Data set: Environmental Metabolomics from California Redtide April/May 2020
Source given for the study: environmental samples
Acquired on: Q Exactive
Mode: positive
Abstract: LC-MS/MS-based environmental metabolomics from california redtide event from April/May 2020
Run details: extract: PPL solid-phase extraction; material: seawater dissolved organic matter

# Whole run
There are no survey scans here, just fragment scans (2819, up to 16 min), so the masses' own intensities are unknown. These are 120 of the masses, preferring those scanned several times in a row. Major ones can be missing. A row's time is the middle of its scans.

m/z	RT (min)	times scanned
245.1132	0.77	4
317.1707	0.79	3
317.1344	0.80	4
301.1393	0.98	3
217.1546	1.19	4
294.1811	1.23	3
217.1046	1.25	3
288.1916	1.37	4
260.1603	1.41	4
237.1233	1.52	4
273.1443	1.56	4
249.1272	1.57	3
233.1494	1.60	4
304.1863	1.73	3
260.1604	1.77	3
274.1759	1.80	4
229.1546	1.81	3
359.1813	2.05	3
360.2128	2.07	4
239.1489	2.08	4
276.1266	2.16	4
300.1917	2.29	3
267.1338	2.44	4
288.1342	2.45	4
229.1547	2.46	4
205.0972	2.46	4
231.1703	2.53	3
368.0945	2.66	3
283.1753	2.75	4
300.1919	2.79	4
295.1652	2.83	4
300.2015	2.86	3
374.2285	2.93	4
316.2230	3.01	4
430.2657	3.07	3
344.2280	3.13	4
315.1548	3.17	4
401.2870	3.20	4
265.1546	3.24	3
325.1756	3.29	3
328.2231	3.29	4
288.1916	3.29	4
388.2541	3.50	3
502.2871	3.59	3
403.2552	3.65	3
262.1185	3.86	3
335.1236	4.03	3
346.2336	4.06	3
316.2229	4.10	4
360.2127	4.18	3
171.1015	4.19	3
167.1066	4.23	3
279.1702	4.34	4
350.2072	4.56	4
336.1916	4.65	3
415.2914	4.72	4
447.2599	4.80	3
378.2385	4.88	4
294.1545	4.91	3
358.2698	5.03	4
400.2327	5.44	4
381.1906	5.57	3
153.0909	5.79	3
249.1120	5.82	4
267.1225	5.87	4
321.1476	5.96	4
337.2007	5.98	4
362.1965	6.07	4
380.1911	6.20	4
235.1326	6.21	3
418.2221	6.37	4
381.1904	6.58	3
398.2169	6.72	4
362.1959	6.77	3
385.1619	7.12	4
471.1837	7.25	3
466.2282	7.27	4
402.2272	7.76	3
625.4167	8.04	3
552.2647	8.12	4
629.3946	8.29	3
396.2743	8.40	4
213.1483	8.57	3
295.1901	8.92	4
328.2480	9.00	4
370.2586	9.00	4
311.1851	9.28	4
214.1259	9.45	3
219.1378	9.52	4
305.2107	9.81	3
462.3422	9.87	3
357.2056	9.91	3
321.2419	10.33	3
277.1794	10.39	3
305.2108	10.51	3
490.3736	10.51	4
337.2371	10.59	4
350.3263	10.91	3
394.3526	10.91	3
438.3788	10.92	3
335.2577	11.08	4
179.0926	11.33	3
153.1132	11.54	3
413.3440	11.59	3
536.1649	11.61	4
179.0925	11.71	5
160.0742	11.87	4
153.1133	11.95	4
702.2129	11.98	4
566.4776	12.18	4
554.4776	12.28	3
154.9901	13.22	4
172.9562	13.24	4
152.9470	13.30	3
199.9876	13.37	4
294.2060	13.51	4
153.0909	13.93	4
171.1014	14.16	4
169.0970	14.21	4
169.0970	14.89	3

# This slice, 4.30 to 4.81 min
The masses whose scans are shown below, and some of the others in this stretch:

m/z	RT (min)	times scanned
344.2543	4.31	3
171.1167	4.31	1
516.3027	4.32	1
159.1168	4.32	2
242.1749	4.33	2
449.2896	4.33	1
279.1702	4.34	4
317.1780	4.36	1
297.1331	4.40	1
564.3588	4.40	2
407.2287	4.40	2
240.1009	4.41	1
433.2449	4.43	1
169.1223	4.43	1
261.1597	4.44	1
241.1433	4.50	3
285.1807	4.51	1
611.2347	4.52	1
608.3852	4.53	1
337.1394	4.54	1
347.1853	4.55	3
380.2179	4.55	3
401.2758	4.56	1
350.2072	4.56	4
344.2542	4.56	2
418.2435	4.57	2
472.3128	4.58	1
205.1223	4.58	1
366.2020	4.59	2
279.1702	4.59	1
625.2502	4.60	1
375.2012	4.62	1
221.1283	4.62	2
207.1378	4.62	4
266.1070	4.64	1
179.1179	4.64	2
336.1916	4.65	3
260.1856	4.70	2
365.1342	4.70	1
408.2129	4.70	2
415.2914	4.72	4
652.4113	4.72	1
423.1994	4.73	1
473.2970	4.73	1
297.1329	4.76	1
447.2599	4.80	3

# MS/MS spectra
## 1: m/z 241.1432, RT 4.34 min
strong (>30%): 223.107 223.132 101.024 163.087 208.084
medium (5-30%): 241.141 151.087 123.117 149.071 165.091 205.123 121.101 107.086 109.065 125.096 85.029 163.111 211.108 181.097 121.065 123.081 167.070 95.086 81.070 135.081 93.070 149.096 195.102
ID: Composition C13H21O4+; not identified further. This scan alone may not settle the call.

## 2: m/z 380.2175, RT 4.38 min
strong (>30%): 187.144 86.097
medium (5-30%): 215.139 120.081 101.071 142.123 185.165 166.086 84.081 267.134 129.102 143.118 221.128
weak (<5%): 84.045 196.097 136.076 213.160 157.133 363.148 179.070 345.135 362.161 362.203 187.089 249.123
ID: [M+H]+ of C19H29N3O5; a weak lead is Thr-Ile-Phe, CCC(C)C(NC(=O)C(N)C(C)O)C(=O)NC(Cc1ccccc1)C(=O)O or something close to it. (p = 0.52). Likely class: Polypeptides.
Peak formulas, by exact mass: m/z 267.134 C13H19N2O4+ (C6H11NO lost) | m/z 221.128 C12H17N2O2+ (C7H13NO3 lost) | m/z 215.139 C10H19N2O3+ (C9H11NO2 lost) | m/z 196.097 C10H14NO3+ (C9H16N2O2 lost) | m/z 187.144 C9H19N2O2+ (C10H11NO3 lost) | m/z 185.165 C10H21N2O+ (C9H9NO4 lost) | m/z 166.086 C9H12NO2+ | m/z 143.118 C7H15N2O+ | m/z 142.123 C8H16NO+ | m/z 129.102 C6H13N2O+ | m/z 120.081 C8H10N+ | m/z 101.071 C4H9N2O+ | m/z 86.097 C5H12N+ | m/z 84.081 C5H10N+ | m/z 84.045 C4H6NO+
Possible structures for C19H29N3O5 [M+H]+ (probability): Thr-Ile-Phe, CCC(C)C(NC(=O)C(N)C(C)O)C(=O)NC(Cc1ccccc1)C(=O)O, p=44% | Thr-Leu-Phe, CC(C)CC(NC(=O)C(N)C(C)O)C(=O)NC(Cc1ccccc1)C(=O)O, p=7% | none of these, p=49%

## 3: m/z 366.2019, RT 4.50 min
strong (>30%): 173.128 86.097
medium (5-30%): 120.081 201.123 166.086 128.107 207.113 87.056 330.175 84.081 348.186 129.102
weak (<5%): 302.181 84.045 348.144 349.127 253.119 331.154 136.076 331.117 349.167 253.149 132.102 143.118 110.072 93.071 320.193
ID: [M+H]+ of C18H27N3O5; a weak lead is Ser-Leu-Phe, CC(C)CC(NC(=O)C(N)CO)C(=O)NC(Cc1ccccc1)C(=O)O or something close to it. (p = 0.52). Likely class: Polypeptides.
Peak formulas, by exact mass: m/z 207.113 C11H15N2O2+ (C7H13NO3 lost) | m/z 201.123 C9H17N2O3+ (C9H11NO2 lost) | m/z 173.128 C8H17N2O2+ (C10H11NO3 lost) | m/z 166.086 C9H12NO2+ | m/z 129.102 C6H13N2O+ | m/z 128.107 C7H14NO+ | m/z 120.081 C8H10N+ | m/z 87.056 C3H7N2O+ | m/z 86.097 C5H12N+ | m/z 84.081 C5H10N+ | m/z 84.045 C4H6NO+
Possible structures for C18H27N3O5 [M+H]+ (probability): Ser-Leu-Phe, CC(C)CC(NC(=O)C(N)CO)C(=O)NC(Cc1ccccc1)C(=O)O, p=26% | Ser-Ile-Phe, CCC(C)C(NC(=O)C(N)CO)C(=O)NC(Cc1ccccc1)C(=O)O, p=7% | none of these, p=67%

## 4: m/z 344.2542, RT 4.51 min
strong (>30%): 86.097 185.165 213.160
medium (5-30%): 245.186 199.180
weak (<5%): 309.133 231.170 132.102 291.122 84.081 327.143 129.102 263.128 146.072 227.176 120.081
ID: [M+H]+ of C17H33N3O4; a weak lead is Val-Leu-Ile, CCC(C)C(NC(=O)C(CC(C)C)NC(=O)C(N)C(C)C)C(=O)O or something close to it. (p = 0.51). Likely class: Polypeptides.
Peak formulas, by exact mass: m/z 245.186 C12H25N2O3+ (C5H9NO lost) | m/z 231.170 C11H23N2O3+ (C6H11NO lost) | m/z 213.160 C11H21N2O2+ (C6H13NO2 lost) | m/z 199.180 C11H23N2O+ (C6H11NO3 lost) | m/z 185.165 C10H21N2O+ (C7H13NO3 lost) | m/z 86.097 C5H12N+

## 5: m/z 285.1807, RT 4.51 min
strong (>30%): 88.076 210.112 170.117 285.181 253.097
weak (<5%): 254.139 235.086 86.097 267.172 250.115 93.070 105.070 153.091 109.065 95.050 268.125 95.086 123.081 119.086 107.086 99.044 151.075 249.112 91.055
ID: Ion formula probably C14H25N2O4+. (p = 0.82).
Peak formulas, by exact mass: m/z 285.181 precursor | m/z 254.139 C13H20NO4+ (CH5N lost) | m/z 210.112 C11H16NO3+ (C3H9NO lost) | m/z 170.117 C9H16NO2+ (C5H9NO2 lost) | m/z 88.076 C4H10NO+ (C10H15NO3 lost)

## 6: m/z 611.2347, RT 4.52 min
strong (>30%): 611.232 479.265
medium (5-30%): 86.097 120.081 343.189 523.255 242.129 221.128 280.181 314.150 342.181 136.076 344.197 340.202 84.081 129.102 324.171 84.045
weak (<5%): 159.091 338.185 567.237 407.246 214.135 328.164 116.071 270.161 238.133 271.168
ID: By mass alone: 159.091 C10H11N2+, 136.076 C8H10NO+, 129.102 C6H13N2O+, 120.081 C8H10N+, 116.071 C5H10NO2+, 86.097 C5H12N+. Formula candidates: C30H35N4O10+ 0.09. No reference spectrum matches.

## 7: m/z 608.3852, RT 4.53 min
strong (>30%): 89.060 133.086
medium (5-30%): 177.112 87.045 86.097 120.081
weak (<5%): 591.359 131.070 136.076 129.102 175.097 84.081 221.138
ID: Composition C26H58NO14+; not identified further. (p = 0.99). Likely class: Organooxygen compounds.
Peak formulas, by exact mass: m/z 591.359 C26H55O14+ (NH3 lost) | m/z 177.112 C8H17O4+ | m/z 89.060 C4H9O2+ | m/z 87.045 C4H7O2+

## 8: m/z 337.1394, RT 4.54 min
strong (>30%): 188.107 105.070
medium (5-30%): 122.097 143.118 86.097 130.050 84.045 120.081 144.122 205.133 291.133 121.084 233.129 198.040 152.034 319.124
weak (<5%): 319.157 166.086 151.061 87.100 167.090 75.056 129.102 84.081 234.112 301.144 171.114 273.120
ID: Likely formula C16H20N2O6 ([M+H]+, ion C16H21N2O6+). (p = 0.95). Likely class: Carboxylic acids and derivatives.
Peak formulas, by exact mass: m/z 291.133 C15H19N2O4+ (CH2O2 lost) | m/z 233.129 C13H17N2O2+ (C3H4O4 lost) | m/z 205.133 C12H17N2O+ (C4H4O5 lost) | m/z 198.040 C8H8NO5+ (C8H13NO lost) | m/z 188.107 C12H14NO+ (C4H7NO5 lost) | m/z 166.086 C9H12NO2+ (C7H9NO4 lost) | m/z 152.034 C7H6NO3+ (C9H15NO3 lost) | m/z 143.118 C7H15N2O+ (C9H6O5 lost) | m/z 130.050 C5H8NO3+ | m/z 122.097 C8H12N+ | m/z 120.081 C8H10N+ | m/z 105.070 C8H9+ | m/z 86.097 C5H12N+ | m/z 84.045 C4H6NO+
Possible structures for C16H20N2O6 [M+H]+ (probability): O=C(O)CC(=O)NC(CCC(=O)NCCc1ccccc1)C(=O)O (in silico), p=12% | none of these, p=88%

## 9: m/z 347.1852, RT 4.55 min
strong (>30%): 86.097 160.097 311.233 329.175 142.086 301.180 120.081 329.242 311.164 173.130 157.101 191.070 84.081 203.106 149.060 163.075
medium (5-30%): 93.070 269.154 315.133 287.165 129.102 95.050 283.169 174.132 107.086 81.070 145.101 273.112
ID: Precursor loses H2O to 329.175, 2 H2O to 311.164, CH2O2 to 301.180, C2H4O2 to 287.165. By mass alone: 160.097 C7H14NO3+, 157.101 C12H13+, 142.086 C7H12NO2+, 129.102 C6H13N2O+, 120.081 C8H10N+, 107.086 C8H11+, 95.050 C6H7O+, 93.070 C7H9+, 86.097 C5H12N+, 84.081 C5H10N+, 81.070 C6H9+. Formula: undetermined. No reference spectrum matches.

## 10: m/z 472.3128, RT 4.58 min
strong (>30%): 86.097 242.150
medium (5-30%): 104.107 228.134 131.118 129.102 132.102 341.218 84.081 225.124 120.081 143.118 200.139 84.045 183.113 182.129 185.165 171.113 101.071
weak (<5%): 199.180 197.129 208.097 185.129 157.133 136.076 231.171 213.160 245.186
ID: Likely formula C22H41N5O6 ([M+H]+, ion C22H42N5O6+). (p = 0.82).
Peak formulas, by exact mass: m/z 341.218 C16H29N4O4+ (C6H13NO2 lost) | m/z 242.150 C11H20N3O3+ | m/z 228.134 C10H18N3O3+ | m/z 225.124 C11H17N2O3+ | m/z 208.097 C11H14NO3+ | m/z 200.139 C9H18N3O2+ | m/z 199.180 C11H23N2O+ | m/z 197.129 C10H17N2O2+ | m/z 185.165 C10H21N2O+ | m/z 185.129 C9H17N2O2+ | m/z 183.113 C9H15N2O2+ | m/z 182.129 C9H16N3O+ | m/z 171.113 C8H15N2O2+ | m/z 157.133 C8H17N2O+ | m/z 143.118 C7H15N2O+ | m/z 132.102 C6H14NO2+ | m/z 131.118 C6H15N2O+ | m/z 129.102 C6H13N2O+ | m/z 120.081 C8H10N+ | m/z 104.107 C5H14NO+ | m/z 101.071 C4H9N2O+ | m/z 86.097 C5H12N+ | m/z 84.081 C5H10N+ | m/z 84.045 C4H6NO+

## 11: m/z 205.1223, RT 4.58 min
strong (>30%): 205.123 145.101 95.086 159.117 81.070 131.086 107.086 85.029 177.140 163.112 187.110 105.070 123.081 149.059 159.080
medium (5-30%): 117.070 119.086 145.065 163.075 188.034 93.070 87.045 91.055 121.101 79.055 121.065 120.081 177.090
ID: Precursor loses C2H2O to 163.112, CH2O2 to 159.117, C2H6O to 159.080, C4H8 to 149.059. By mass alone: 163.112 C11H15O+, 159.117 C12H15+, 123.081 C8H11O+, 121.065 C8H9O+, 119.086 C9H11+, 117.070 C9H9+, 107.086 C8H11+, 105.070 C8H9+, 95.086 C7H11+, 93.070 C7H9+, 91.055 C7H7+, 85.029 C4H5O2+. Formula: undetermined. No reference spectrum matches.

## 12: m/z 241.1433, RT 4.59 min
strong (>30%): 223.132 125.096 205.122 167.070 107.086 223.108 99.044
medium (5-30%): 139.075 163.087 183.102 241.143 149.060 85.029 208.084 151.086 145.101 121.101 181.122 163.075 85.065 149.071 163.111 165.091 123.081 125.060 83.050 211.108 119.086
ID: Likely formula C13H20O4 ([M+H]+, ion C13H21O4+). (p = 0.80).
Peak formulas, by exact mass: m/z 241.143 precursor | m/z 223.132 C13H19O3+ (H2O lost) | m/z 205.122 C13H17O2+ (2 H2O lost) | m/z 183.102 C10H15O3+ (C3H6O lost) | m/z 181.122 C11H17O2+ (C2H4O2 lost) | m/z 167.070 C9H11O3+ (C4H10O lost) | m/z 165.091 C10H13O2+ (C3H8O2 lost) | m/z 163.111 C11H15O+ (C2H6O3 lost) | m/z 163.075 C10H11O2+ | m/z 139.075 C8H11O2+ (C5H10O2 lost) | m/z 125.096 C8H13O+ (C5H8O3 lost) | m/z 125.060 C7H9O2+ (C6H12O2 lost) | m/z 123.081 C8H11O+ (C5H10O3 lost) | m/z 119.086 C9H11+ (C4H10O4 lost) | m/z 107.086 C8H11+ (C5H10O4 lost) | m/z 99.044 C5H7O2+ (C8H14O2 lost) | m/z 85.065 C5H9O+ (C8H12O3 lost) | m/z 85.029 C4H5O2+ (C9H16O2 lost) | m/z 83.050 C5H7O+ (C8H14O3 lost)

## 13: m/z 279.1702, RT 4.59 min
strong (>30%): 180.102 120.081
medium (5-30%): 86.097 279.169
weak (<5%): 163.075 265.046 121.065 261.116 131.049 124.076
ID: Likely formula C15H22N2O3 ([M+H]+, ion C15H23N2O3+). (p = 0.95). Likely class: Carboxylic acids and derivatives.
Peak formulas, by exact mass: m/z 279.169 precursor | m/z 180.102 C10H14NO2+ (C5H9NO lost) | m/z 163.075 C10H11O2+ (C5H12N2O lost) | m/z 120.081 C8H10N+ (C7H13NO3 lost) | m/z 86.097 C5H12N+ (C10H11NO3 lost)
Possible structures for C15H22N2O3 [M+H]+ (probability): COC(=O)C(Cc1ccccc1)NC(=O)C(N)C(C)C, p=19% | none of these, p=81%

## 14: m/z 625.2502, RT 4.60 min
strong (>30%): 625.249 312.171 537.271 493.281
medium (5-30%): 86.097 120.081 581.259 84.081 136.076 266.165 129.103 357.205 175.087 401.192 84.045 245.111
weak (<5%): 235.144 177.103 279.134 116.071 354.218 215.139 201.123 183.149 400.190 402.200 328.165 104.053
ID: By mass alone: 136.076 C8H10NO+, 129.103 C6H13N2O+, 120.081 C8H10N+, 116.071 C5H10NO2+, 86.097 C5H12N+. Formula candidates: C31H37N4O10+ 0.09. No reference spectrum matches.

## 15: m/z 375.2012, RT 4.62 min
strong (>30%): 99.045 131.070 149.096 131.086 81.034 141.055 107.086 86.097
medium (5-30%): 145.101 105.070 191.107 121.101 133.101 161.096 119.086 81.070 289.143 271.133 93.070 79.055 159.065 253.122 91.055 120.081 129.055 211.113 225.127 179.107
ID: By mass alone: 159.065 C7H11O4+, 149.096 C10H13O+, 141.055 C7H9O3+, 131.070 C6H11O3+, 129.055 C6H9O3+, 120.081 C8H10N+, 119.086 C9H11+, 107.086 C8H11+, 105.070 C8H9+, 99.045 C5H7O2+, 93.070 C7H9+, 91.055 C7H7+, 86.097 C5H12N+. Formula: undetermined. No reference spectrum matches.

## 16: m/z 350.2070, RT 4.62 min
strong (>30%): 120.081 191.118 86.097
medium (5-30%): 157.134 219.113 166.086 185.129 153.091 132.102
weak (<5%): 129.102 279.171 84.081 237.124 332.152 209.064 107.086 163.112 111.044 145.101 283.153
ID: Likely formula C18H27N3O4 ([M+H]+, ion C18H28N3O4+). (p = 0.98).
Peak formulas, by exact mass: m/z 279.171 C15H23N2O3+ (C3H5NO lost) | m/z 237.124 C12H17N2O3+ (C6H11NO lost) | m/z 219.113 C12H15N2O2+ (C6H13NO2 lost) | m/z 191.118 C11H15N2O+ (C7H13NO3 lost) | m/z 185.129 C9H17N2O2+ (C9H11NO2 lost) | m/z 166.086 C9H12NO2+ (C9H16N2O2 lost) | m/z 157.134 C8H17N2O+ (C10H11NO3 lost) | m/z 153.091 C9H13O2+ (C9H15N3O2 lost) | m/z 132.102 C6H14NO2+ | m/z 129.102 C6H13N2O+ | m/z 120.081 C8H10N+ | m/z 86.097 C5H12N+ | m/z 84.081 C5H10N+
Possible structures for C18H27N3O4 [M+H]+ (probability): Ala-Phe-Leu, CC(C)CC(NC(=O)C(Cc1ccccc1)NC(=O)C(C)N)C(=O)O, p=16% | Ala-Phe-Ile, CCC(C)C(NC(=O)C(Cc1ccccc1)NC(=O)C(C)N)C(=O)O, p=12% | none of these, p=72%

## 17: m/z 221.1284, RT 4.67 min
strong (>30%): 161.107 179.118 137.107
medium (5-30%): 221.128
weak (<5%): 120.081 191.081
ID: Composition C12H17N2O2+; not identified further. (p = 1.00). Likely class: Benzene and substituted derivatives.
Peak formulas, by exact mass: m/z 221.128 precursor | m/z 179.118 C10H15N2O+ (C2H2O lost) | m/z 161.107 C10H13N2+ (C2H4O2 lost) | m/z 137.107 C8H13N2+ (C4H4O2 lost)

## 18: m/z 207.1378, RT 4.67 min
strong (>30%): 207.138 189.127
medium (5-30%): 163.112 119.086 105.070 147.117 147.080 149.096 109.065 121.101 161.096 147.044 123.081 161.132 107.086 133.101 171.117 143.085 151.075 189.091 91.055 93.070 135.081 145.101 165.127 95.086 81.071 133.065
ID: Likely formula C13H18O2 ([M+H]+, ion C13H19O2+). (p = 0.77).
Peak formulas, by exact mass: m/z 207.138 precursor | m/z 189.127 C13H17O+ (H2O lost) | m/z 171.117 C13H15+ (2 H2O lost) | m/z 165.127 C11H17O+ (C2H2O lost) | m/z 163.112 C11H15O+ (C2H4O lost) | m/z 161.132 C12H17+ (CH2O2 lost) | m/z 161.096 C11H13O+ (C2H6O lost) | m/z 151.075 C9H11O2+ (C4H8 lost) | m/z 149.096 C10H13O+ (C3H6O lost) | m/z 147.117 C11H15+ (C2H4O2 lost) | m/z 147.080 C10H11O+ (C3H8O lost) | m/z 143.085 C11H11+ | m/z 135.081 C9H11O+ (C4H8O lost) | m/z 133.065 C9H9O+ (C4H10O lost) | m/z 123.081 C8H11O+ (C5H8O lost) | m/z 119.086 C9H11+ (C4H8O2 lost) | m/z 109.065 C7H9O+ (C6H10O lost) | m/z 107.086 C8H11+ (C5H8O2 lost) | m/z 105.070 C8H9+ (C5H10O2 lost) | m/z 95.086 C7H11+ (C6H8O2 lost) | m/z 93.070 C7H9+ (C6H10O2 lost) | m/z 91.055 C7H7+ (C6H12O2 lost) | m/z 81.071 C6H9+ (C7H10O2 lost)

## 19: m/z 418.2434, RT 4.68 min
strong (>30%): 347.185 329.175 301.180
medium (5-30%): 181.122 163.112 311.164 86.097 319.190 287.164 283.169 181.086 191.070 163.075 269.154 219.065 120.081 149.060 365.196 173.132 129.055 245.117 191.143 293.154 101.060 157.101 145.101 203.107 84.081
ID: Ion formula probably C20H36NO8+. (p = 0.62).
Peak formulas, by exact mass: m/z 365.196 C20H29O6+ (2 H2O + NH3 lost) | m/z 347.185 C20H27O5+ | m/z 329.175 C20H25O4+ | m/z 319.190 C19H27O4+ | m/z 301.180 C19H25O3+ | m/z 287.164 C18H23O3+ | m/z 283.169 C19H23O2+ | m/z 269.154 C18H21O2+ | m/z 219.065 C12H11O4+ | m/z 203.107 C13H15O2+ | m/z 191.143 C13H19O+ | m/z 191.070 C11H11O3+ | m/z 181.122 C11H17O2+ | m/z 181.086 C10H13O3+ | m/z 173.132 C13H17+ | m/z 163.112 C11H15O+ | m/z 163.075 C10H11O2+ | m/z 157.101 C12H13+ | m/z 149.060 C9H9O2+ | m/z 129.055 C6H9O3+ | m/z 101.060 C5H9O2+

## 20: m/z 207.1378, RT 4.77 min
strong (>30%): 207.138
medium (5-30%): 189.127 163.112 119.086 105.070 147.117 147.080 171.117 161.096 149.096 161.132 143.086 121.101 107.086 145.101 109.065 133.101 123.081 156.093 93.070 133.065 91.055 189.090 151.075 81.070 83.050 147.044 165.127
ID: Composition C13H19O2+; not identified further. (p = 1.00).
Peak formulas, by exact mass: m/z 207.138 precursor | m/z 189.127 C13H17O+ (H2O lost) | m/z 171.117 C13H15+ (2 H2O lost) | m/z 165.127 C11H17O+ (C2H2O lost) | m/z 163.112 C11H15O+ (C2H4O lost) | m/z 161.132 C12H17+ (CH2O2 lost) | m/z 161.096 C11H13O+ (C2H6O lost) | m/z 156.093 C12H12+• | m/z 151.075 C9H11O2+ (C4H8 lost) | m/z 149.096 C10H13O+ (C3H6O lost) | m/z 147.117 C11H15+ (C2H4O2 lost) | m/z 147.080 C10H11O+ (C3H8O lost) | m/z 143.086 C11H11+ | m/z 133.065 C9H9O+ (C4H10O lost) | m/z 123.081 C8H11O+ (C5H8O lost) | m/z 119.086 C9H11+ (C4H8O2 lost) | m/z 109.065 C7H9O+ (C6H10O lost) | m/z 107.086 C8H11+ (C5H8O2 lost) | m/z 105.070 C8H9+ (C5H10O2 lost) | m/z 93.070 C7H9+ (C6H10O2 lost) | m/z 91.055 C7H7+ (C6H12O2 lost) | m/z 83.050 C5H7O+ (C8H12O lost) | m/z 81.070 C6H9+ (C7H10O2 lost)

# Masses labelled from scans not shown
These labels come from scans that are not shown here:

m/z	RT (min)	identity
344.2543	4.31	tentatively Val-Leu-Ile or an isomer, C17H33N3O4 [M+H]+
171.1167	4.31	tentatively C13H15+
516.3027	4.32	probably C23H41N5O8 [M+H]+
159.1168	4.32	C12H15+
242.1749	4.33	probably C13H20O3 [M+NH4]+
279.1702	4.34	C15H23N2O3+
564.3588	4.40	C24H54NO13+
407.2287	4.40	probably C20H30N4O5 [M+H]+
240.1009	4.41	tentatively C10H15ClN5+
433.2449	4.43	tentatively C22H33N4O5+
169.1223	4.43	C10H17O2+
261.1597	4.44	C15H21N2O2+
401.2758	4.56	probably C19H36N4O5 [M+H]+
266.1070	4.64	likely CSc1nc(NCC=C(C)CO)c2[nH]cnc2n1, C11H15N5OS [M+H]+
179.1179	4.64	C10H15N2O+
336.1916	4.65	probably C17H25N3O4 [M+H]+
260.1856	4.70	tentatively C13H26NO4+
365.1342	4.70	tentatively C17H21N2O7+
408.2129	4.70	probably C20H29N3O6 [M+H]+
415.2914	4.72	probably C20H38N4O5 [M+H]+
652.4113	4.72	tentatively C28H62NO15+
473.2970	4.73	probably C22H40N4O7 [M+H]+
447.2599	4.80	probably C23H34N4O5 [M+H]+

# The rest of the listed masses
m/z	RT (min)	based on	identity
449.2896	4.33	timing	probably [2M+H]+ of the molecule that gives 242.1749 (C13H20O3)
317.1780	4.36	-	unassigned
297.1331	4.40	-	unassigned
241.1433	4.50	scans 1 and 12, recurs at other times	probably C13H20O4 [M+H]+ (perhaps background, or a peak's tail)
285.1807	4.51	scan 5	tentatively C14H25N2O4+
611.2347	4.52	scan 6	unassigned
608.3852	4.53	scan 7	C26H58NO14+
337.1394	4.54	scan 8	probably C16H20N2O6 [M+H]+
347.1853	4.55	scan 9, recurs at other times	unassigned (perhaps background, or a peak's tail)
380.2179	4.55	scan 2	tentatively Thr-Ile-Phe or an isomer, C19H29N3O5 [M+H]+
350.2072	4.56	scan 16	probably C18H27N3O4 [M+H]+
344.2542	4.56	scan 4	tentatively Val-Leu-Ile or an isomer, C17H33N3O4 [M+H]+
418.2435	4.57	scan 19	tentatively C20H36NO8+
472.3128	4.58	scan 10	probably C22H41N5O6 [M+H]+
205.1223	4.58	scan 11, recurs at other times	unassigned (perhaps background, or a peak's tail)
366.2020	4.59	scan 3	tentatively Ser-Leu-Phe or an isomer, C18H27N3O5 [M+H]+
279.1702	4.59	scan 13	probably C15H22N2O3 [M+H]+
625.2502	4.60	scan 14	unassigned
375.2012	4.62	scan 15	unassigned
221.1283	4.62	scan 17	C12H17N2O2+
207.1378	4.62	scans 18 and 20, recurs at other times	probably C13H18O2 [M+H]+ (perhaps background, or a peak's tail)
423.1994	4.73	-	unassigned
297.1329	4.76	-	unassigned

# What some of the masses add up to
- At 4.33 min, 2 masses probably come from one molecule, C13H20O3: 242.1749 [M+NH4]+ and 449.2896 [2M+H]+.